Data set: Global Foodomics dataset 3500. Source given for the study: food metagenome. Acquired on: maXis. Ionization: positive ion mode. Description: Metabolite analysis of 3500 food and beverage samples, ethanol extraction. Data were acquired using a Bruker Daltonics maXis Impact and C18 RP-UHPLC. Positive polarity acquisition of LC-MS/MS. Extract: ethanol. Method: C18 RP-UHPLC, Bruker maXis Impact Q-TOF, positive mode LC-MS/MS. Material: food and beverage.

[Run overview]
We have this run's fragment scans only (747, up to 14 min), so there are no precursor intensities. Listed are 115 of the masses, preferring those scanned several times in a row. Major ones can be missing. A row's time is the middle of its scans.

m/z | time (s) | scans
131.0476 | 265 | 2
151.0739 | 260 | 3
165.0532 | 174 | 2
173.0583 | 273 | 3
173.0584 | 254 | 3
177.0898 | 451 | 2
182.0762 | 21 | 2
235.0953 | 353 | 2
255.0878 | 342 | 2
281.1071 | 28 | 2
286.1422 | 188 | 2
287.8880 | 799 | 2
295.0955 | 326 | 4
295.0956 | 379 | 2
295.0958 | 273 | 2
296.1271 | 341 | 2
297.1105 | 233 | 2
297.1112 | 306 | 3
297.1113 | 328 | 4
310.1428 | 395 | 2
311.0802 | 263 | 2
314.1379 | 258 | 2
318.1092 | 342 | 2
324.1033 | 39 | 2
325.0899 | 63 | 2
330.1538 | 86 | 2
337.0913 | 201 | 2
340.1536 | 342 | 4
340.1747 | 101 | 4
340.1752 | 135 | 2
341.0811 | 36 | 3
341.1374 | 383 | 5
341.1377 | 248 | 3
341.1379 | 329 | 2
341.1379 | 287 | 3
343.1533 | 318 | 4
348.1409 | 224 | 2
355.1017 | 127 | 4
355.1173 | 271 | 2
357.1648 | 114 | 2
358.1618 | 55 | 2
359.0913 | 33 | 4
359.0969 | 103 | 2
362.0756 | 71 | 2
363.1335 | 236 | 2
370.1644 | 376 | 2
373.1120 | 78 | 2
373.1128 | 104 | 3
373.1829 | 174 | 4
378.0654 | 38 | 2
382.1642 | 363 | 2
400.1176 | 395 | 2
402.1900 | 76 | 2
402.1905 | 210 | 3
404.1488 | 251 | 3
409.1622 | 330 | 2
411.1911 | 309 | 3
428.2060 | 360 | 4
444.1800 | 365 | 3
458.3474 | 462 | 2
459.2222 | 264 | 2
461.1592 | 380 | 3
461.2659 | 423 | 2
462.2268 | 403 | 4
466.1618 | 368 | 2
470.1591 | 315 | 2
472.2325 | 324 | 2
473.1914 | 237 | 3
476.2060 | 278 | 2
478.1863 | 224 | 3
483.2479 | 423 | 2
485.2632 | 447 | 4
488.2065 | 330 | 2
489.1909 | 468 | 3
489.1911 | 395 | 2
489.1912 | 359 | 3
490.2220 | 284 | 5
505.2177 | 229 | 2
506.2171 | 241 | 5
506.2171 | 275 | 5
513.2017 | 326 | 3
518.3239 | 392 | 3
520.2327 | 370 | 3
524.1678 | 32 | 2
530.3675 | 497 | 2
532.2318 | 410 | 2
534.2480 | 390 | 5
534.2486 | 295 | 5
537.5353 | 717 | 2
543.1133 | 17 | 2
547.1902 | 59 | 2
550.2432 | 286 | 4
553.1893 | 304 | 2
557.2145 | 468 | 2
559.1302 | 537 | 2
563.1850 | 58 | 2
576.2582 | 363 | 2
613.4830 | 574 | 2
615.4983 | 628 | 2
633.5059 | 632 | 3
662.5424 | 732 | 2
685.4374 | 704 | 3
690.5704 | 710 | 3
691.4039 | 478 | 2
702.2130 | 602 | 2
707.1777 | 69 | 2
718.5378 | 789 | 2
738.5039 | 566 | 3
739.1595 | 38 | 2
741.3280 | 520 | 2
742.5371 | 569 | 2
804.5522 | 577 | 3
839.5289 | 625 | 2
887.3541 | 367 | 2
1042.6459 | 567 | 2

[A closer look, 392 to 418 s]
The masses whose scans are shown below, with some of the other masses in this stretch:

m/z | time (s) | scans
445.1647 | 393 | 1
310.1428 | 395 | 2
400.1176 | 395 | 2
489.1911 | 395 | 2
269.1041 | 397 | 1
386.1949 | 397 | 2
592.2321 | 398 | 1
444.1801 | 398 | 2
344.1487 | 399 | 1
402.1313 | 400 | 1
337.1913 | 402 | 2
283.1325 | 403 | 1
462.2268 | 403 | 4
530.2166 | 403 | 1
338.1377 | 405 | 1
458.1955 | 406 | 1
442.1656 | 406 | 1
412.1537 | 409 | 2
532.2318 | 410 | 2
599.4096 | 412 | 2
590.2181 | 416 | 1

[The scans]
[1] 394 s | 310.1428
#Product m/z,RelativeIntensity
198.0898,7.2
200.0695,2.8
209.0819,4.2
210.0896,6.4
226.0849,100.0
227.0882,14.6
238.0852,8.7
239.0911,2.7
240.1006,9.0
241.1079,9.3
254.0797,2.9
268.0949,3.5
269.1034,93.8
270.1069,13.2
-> Ion C19H20NO3+, likely [M+H]+ of C19H19NO3; structure open. Estimated probability 0.90.
Annotated peaks: 198.0898: C13H12NO+ loss of C6H8O2 | 210.0896: C14H12NO+ loss of C5H8O2 | 226.0849: C14H12NO2+ loss of C5H8O | 238.0852: C15H12NO2+ loss of C4H8O | 240.1006: C15H14NO2+ loss of C4H6O

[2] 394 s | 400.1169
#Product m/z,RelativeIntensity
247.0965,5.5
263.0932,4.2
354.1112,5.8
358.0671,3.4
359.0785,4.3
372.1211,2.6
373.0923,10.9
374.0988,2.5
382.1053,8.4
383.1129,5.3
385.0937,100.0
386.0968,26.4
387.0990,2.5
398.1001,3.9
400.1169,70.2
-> Formula candidates: C24H18NO5+, score 0.61; C21H19FNO6+, score 0.20; C16H22N3O7S+, score 0.19. Under C24H18NO5+: assigned ions: 382.1053 C24H16NO4+, 354.1112 C23H16NO3+. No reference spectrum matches.

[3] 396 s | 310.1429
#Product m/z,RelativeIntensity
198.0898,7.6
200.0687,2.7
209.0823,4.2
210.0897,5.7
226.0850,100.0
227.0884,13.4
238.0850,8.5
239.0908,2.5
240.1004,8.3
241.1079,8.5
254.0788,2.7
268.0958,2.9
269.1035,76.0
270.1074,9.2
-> Ion C19H20NO3+, likely [M+H]+ of C19H19NO3; structure open. Estimated probability 0.90.
Annotated peaks: 198.0898: C13H12NO+ loss of C6H8O2 | 210.0897: C14H12NO+ loss of C5H8O2 | 226.0850: C14H12NO2+ loss of C5H8O | 238.0850: C15H12NO2+ loss of C4H8O | 240.1004: C15H14NO2+ loss of C4H6O

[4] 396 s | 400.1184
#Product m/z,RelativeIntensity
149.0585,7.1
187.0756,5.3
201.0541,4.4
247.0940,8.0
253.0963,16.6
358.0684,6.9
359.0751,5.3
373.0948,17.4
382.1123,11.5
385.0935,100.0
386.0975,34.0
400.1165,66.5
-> Formula candidates: C21H22NO5S+, score 0.37. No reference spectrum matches.

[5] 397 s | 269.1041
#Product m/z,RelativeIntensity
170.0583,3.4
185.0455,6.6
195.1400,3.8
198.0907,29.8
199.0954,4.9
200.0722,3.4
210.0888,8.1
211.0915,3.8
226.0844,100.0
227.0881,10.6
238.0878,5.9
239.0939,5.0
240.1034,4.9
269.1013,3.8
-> Reads as metal adduct ion. Estimated probability 0.55.

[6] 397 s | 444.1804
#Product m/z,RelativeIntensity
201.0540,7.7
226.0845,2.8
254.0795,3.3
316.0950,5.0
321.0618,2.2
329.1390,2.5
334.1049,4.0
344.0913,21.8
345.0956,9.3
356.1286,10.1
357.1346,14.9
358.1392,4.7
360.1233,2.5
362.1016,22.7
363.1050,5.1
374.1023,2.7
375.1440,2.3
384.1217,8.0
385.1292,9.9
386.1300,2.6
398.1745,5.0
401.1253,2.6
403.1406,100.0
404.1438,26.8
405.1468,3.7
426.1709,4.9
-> Ion formula probably C27H26NO5+. Estimated probability 0.64.
Annotated peaks: 201.0540: C12H9O3+ | 316.0950: C20H14NO3+ loss of C7H12O2 | 344.0913: C21H14NO4+ loss of C6H12O | 362.1016: C21H16NO5+ loss of C6H10 | 384.1217: C24H18NO4+ loss of C3H8O | 398.1745: C26H24NO3+ loss of CH2O2

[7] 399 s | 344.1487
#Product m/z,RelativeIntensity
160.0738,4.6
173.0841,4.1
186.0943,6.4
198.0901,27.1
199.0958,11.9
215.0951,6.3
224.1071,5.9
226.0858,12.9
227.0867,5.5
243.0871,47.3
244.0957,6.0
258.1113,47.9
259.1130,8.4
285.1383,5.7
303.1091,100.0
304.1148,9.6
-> Neutral losses: C6H10O4 to 198.0901. Formula candidates: C16H26NO5S+, score 0.18. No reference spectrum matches.

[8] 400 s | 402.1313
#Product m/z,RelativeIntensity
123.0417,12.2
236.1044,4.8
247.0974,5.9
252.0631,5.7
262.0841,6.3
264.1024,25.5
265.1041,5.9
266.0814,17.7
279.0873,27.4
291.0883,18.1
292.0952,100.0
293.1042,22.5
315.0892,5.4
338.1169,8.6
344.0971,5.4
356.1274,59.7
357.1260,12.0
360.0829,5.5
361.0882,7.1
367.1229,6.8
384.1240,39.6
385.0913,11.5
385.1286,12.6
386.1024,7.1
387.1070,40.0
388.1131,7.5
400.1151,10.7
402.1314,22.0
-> The ion is C24H20NO5+. Estimated probability 0.98.
Annotated peaks: 236.1044: C16H14NO+ loss of C8H6O4 | 252.0631: C15H10NO3+ loss of C9H10O2 | 262.0841: C17H12NO2+ loss of C7H8O3 | 266.0814: C16H12NO3+ loss of C8H8O2 | 292.0952: C18H14NO3+ loss of C6H6O2 | 338.1169: C23H16NO2+ loss of CH2O2 + H2O | 356.1274: C23H18NO3+ loss of CH2O2 | 360.0829: C21H14NO5+ loss of C3H6 | 386.1024: C23H16NO5+ loss of CH4 | 402.1314: C24H20NO5+ (precursor)

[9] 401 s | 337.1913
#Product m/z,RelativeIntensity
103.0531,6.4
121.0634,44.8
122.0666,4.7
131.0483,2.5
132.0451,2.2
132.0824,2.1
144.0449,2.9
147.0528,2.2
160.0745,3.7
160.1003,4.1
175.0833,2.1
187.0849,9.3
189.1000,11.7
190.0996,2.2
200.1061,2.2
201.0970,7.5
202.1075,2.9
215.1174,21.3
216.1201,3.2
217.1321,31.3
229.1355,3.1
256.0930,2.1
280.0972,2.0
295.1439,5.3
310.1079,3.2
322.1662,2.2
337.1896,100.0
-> Ion formula probably C21H25N2O2+. Estimated probability 0.83.
Annotated peaks: 103.0531: C8H7+ | 121.0634: C8H9O+ | 147.0528: C8H7N2O+ loss of C13H18O | 160.0745: C10H10NO+ loss of C11H15NO | 175.0833: C10H11N2O+ loss of C11H14O | 187.0849: C11H11N2O+ loss of C10H14O | 189.1000: C11H13N2O+ loss of C10H12O | 200.1061: C13H14NO+ loss of C8H11NO | 215.1174: C13H15N2O+ loss of C8H10O | 217.1321: C13H17N2O+ loss of C8H8O | 295.1439: C18H19N2O2+ loss of C3H6 | 337.1896: C21H25N2O2+ (precursor)

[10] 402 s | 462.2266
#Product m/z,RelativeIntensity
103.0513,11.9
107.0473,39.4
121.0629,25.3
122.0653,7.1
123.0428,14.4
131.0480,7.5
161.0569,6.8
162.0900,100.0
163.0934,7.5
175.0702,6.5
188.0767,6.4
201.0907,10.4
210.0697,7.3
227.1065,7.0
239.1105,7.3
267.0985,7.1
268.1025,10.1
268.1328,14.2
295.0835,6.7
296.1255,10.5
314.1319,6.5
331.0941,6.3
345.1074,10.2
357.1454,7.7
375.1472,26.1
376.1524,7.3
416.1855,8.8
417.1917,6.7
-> Ion C28H32NO5+, likely [M+H]+ of C28H31NO5; structure open. A better scan would help confirm this. Estimated probability 0.78.
Annotated peaks: 103.0513: C8H7+ | 107.0473: C7H7O+ | 121.0629: C8H9O+ | 161.0569: C10H9O2+ | 162.0900: C10H12NO+ | 201.0907: C13H13O2+ | 227.1065: C15H15O2+ | 267.0985: C17H15O3+ loss of C11H17NO2 | 268.1328: C17H18NO2+ loss of C11H14O3 | 296.1255: C18H18NO3+ loss of C10H14O2 | 314.1319: C18H20NO4+ loss of C10H12O | 331.0941: C21H15O4+ loss of C7H17NO | 345.1074: C22H17O4+ loss of C6H15NO | 357.1454: C24H21O3+ loss of C4H11NO2 | 416.1855: C26H26NO4+ loss of C2H6O

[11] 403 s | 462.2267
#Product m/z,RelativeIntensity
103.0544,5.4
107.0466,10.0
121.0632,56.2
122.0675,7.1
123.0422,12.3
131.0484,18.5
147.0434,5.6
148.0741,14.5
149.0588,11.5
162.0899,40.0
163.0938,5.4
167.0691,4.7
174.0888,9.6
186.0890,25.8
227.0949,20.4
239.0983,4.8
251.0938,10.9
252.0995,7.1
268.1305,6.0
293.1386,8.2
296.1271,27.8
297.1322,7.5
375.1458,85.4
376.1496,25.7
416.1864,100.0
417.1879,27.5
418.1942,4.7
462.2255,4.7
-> Ion C28H32NO5+, likely [M+H]+ of C28H31NO5; structure open. Estimated probability 0.83.
Annotated peaks: 103.0544: C8H7+ | 107.0466: C7H7O+ | 121.0632: C8H9O+ | 147.0434: C9H7O2+ | 148.0741: C9H10NO+ | 149.0588: C9H9O2+ | 162.0899: C10H12NO+ | 167.0691: C9H11O3+ | 174.0888: C11H12NO+ | 186.0890: C12H12NO+ | 252.0995: C16H14NO2+ | 268.1305: C17H18NO2+ loss of C11H14O3 | 296.1271: C18H18NO3+ loss of C10H14O2 | 462.2255: C28H32NO5+ (precursor)

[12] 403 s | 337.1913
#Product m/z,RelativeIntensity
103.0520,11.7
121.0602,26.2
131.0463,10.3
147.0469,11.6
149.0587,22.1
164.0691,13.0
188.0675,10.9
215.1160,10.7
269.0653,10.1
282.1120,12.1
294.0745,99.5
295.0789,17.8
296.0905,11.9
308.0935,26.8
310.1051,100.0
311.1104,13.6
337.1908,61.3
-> Ion formula probably C21H25N2O2+. A better scan would help confirm this. Some main peaks are unassigned, so the spectrum may be mixed.

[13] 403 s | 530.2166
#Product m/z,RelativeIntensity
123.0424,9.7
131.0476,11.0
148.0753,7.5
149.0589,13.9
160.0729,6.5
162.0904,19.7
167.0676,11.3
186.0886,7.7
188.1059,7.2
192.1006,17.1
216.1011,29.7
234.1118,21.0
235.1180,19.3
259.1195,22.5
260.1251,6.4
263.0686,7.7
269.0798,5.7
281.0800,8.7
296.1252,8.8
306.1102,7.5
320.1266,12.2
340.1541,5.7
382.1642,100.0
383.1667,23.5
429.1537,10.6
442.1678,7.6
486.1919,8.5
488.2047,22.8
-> Neutral losses: C2H2O to 488.2047. Formula candidates: C31H32NO7+, score 0.13. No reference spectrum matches.

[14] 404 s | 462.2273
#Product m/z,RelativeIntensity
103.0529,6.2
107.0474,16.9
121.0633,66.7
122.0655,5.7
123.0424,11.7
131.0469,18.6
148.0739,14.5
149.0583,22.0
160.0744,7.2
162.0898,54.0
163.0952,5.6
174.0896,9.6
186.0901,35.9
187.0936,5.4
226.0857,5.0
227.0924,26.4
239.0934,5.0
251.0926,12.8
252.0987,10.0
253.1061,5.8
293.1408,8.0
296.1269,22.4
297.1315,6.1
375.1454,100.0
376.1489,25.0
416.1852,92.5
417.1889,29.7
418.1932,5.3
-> Ion C28H32NO5+, likely [M+H]+ of C28H31NO5; structure open. Estimated probability 0.84.
Annotated peaks: 103.0529: C8H7+ | 107.0474: C7H7O+ | 121.0633: C8H9O+ | 148.0739: C9H10NO+ | 149.0583: C9H9O2+ | 160.0744: C10H10NO+ | 162.0898: C10H12NO+ | 174.0896: C11H12NO+ | 186.0901: C12H12NO+ | 226.0857: C14H12NO2+ | 252.0987: C16H14NO2+ | 253.1061: C13H17O5+ | 296.1269: C18H18NO3+ loss of C10H14O2 | 416.1852: C26H26NO4+ loss of C2H6O

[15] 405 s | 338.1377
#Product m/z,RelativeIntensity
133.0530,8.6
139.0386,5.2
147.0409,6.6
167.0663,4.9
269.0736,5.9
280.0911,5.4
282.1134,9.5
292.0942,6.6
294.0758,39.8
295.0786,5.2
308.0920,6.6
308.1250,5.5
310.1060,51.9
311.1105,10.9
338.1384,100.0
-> Ion formula probably C20H20NO4+. Estimated probability 0.66.
Annotated peaks: 139.0386: C7H7O3+ loss of C13H13NO | 147.0409: C9H7O2+ loss of C11H13NO2 | 280.0911: C17H14NO3+ loss of C3H6O | 292.0942: C18H14NO3+ loss of C2H6O | 294.0758: C17H12NO4+ loss of C3H8 | 308.0920: C18H14NO4+ loss of C2H6 | 308.1250: C19H18NO3+ loss of CH2O | 310.1060: C18H16NO4+ loss of C2H4 | 338.1384: C20H20NO4+ (precursor)

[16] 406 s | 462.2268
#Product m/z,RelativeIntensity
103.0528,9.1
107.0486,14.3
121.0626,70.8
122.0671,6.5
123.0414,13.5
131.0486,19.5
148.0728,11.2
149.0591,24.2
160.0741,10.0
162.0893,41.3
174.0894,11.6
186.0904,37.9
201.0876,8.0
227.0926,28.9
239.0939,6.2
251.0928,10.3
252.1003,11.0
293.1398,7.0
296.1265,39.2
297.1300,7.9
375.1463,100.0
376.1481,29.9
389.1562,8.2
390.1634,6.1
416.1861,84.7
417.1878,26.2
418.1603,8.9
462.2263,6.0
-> Ion C28H32NO5+, likely [M+H]+ of C28H31NO5; structure open. Estimated probability 0.83.
Annotated peaks: 103.0528: C8H7+ | 107.0486: C7H7O+ | 121.0626: C8H9O+ | 148.0728: C9H10NO+ | 149.0591: C9H9O2+ | 160.0741: C10H10NO+ | 162.0893: C10H12NO+ | 174.0894: C11H12NO+ | 186.0904: C12H12NO+ | 201.0876: C13H13O2+ | 252.1003: C16H14NO2+ | 296.1265: C18H18NO3+ loss of C10H14O2 | 390.1634: C24H24NO4+ loss of C4H8O | 416.1861: C26H26NO4+ loss of C2H6O | 418.1603: C25H24NO5+ loss of C3H8 | 462.2263: C28H32NO5+ (precursor)

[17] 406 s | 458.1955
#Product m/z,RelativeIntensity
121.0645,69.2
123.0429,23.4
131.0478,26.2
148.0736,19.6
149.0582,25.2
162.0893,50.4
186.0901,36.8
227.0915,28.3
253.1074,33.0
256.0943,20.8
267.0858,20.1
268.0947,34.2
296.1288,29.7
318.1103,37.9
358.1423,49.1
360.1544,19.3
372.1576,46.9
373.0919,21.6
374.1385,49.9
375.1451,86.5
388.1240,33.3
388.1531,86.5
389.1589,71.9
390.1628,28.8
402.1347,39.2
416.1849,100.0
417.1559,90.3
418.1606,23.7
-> Neutral losses: C2H2O to 416.1849. Formula candidates: C25H32NO5S+, score 0.10. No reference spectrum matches.

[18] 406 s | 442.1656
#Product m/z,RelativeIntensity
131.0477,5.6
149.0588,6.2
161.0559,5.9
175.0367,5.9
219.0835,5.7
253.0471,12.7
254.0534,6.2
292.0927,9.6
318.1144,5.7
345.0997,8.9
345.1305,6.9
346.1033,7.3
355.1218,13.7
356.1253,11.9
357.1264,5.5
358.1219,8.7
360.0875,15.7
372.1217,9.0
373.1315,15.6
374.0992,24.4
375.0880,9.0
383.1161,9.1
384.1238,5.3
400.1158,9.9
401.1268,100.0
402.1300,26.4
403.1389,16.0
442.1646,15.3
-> Neutral losses: C5H8 to 374.0992. Formula candidates: C24H28NO5S+, score 0.26. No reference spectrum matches.

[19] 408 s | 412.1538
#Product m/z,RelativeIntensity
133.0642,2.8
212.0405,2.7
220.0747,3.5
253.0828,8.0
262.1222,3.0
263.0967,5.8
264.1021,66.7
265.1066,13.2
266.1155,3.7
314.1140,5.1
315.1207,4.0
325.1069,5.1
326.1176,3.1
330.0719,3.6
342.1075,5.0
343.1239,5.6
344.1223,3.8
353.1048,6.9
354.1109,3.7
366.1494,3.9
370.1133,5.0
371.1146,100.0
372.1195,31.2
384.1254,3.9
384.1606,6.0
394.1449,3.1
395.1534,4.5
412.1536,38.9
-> Formula candidates: C23H26NO4S+, score 0.44. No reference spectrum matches.

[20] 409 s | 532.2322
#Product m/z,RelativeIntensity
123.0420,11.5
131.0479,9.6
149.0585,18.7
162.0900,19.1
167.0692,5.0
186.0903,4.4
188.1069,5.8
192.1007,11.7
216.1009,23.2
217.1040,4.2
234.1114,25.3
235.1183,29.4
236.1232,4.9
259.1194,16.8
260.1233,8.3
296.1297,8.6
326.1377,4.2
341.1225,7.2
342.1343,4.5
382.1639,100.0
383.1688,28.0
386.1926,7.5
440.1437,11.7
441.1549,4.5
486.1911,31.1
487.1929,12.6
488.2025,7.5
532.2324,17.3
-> Neutral losses: C2H6O to 486.1911. Formula candidates: C19H38N3O14+, score 0.09. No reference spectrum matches.

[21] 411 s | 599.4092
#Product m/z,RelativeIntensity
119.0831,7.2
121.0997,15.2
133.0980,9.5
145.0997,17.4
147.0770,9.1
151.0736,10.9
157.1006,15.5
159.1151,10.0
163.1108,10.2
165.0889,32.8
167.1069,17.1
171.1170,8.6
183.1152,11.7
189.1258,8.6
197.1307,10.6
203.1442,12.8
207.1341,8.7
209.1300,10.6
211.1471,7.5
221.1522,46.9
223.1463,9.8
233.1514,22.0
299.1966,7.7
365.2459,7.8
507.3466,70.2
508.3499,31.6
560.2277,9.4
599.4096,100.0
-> The ion is C40H55O4+. Estimated probability 0.96.
Annotated peaks: 119.0831: C9H11+ | 121.0997: C9H13+ | 133.0980: C10H13+ | 145.0997: C11H13+ | 147.0770: C10H11O+ | 151.0736: C9H11O2+ | 157.1006: C12H13+ | 159.1151: C12H15+ | 163.1108: C11H15O+ | 165.0889: C10H13O2+ | 171.1170: C13H15+ | 183.1152: C14H15+ | 189.1258: C13H17O+ | 197.1307: C15H17+ | 207.1341: C13H19O2+ | 209.1300: C16H17+ | 211.1471: C16H19+ | 221.1522: C14H21O2+ | 223.1463: C17H19+ | 233.1514: C15H21O2+ | 299.1966: C20H27O2+ | 365.2459: C25H33O2+ | 507.3466: C33H47O4+ loss of C7H8 | 599.4096: C40H55O4+ (precursor)

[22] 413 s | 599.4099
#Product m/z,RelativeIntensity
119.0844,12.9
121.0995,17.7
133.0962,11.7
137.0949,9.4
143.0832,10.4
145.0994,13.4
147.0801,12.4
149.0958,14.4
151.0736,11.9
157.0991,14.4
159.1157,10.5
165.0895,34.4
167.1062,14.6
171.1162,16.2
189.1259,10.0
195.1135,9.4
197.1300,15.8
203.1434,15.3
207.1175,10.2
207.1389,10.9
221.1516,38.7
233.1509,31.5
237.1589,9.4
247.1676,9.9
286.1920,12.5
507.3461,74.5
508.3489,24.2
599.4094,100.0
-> The ion is C40H55O4+. Estimated probability 0.95.
Annotated peaks: 119.0844: C9H11+ | 121.0995: C9H13+ | 137.0949: C9H13O+ | 143.0832: C11H11+ | 145.0994: C11H13+ | 147.0801: C10H11O+ | 149.0958: C10H13O+ | 151.0736: C9H11O2+ | 157.0991: C12H13+ | 159.1157: C12H15+ | 165.0895: C10H13O2+ | 167.1062: C10H15O2+ | 171.1162: C13H15+ | 189.1259: C13H17O+ | 195.1135: C15H15+ | 197.1300: C15H17+ | 221.1516: C14H21O2+ | 233.1509: C15H21O2+ | 237.1589: C18H21+ | 247.1676: C16H23O2+ | 507.3461: C33H47O4+ loss of C7H8 | 599.4094: C40H55O4+ (precursor)

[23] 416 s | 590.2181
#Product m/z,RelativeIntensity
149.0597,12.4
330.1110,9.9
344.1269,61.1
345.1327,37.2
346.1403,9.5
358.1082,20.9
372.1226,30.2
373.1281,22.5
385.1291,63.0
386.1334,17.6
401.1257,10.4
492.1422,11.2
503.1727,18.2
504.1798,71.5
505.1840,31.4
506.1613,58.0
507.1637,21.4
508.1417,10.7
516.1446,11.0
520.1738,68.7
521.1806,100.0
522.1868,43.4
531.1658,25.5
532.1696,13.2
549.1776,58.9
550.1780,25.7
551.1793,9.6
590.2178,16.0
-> Formula candidates: C24H36N3O14+, score 0.13; C29H36NO12+, score 0.11. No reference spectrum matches.

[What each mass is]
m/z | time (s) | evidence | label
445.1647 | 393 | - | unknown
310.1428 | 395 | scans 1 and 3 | probably C19H19NO3 [M+H]+
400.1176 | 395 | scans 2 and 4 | unknown
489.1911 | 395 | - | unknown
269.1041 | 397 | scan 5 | probably a metal adduct ion
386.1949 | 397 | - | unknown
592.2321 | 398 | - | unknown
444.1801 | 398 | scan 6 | tentatively C27H26NO5+
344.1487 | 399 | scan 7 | unknown
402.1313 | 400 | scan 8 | C24H20NO5+
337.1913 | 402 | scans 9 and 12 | tentatively C21H25N2O2+
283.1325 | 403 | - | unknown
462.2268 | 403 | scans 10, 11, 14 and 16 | probably C28H31NO5 [M+H]+
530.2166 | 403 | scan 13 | unknown
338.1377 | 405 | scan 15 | tentatively C20H20NO4+
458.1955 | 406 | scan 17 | unknown
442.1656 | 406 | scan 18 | unknown
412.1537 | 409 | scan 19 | unknown
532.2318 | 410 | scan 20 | unknown
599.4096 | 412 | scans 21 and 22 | C40H55O4+
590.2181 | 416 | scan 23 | unknown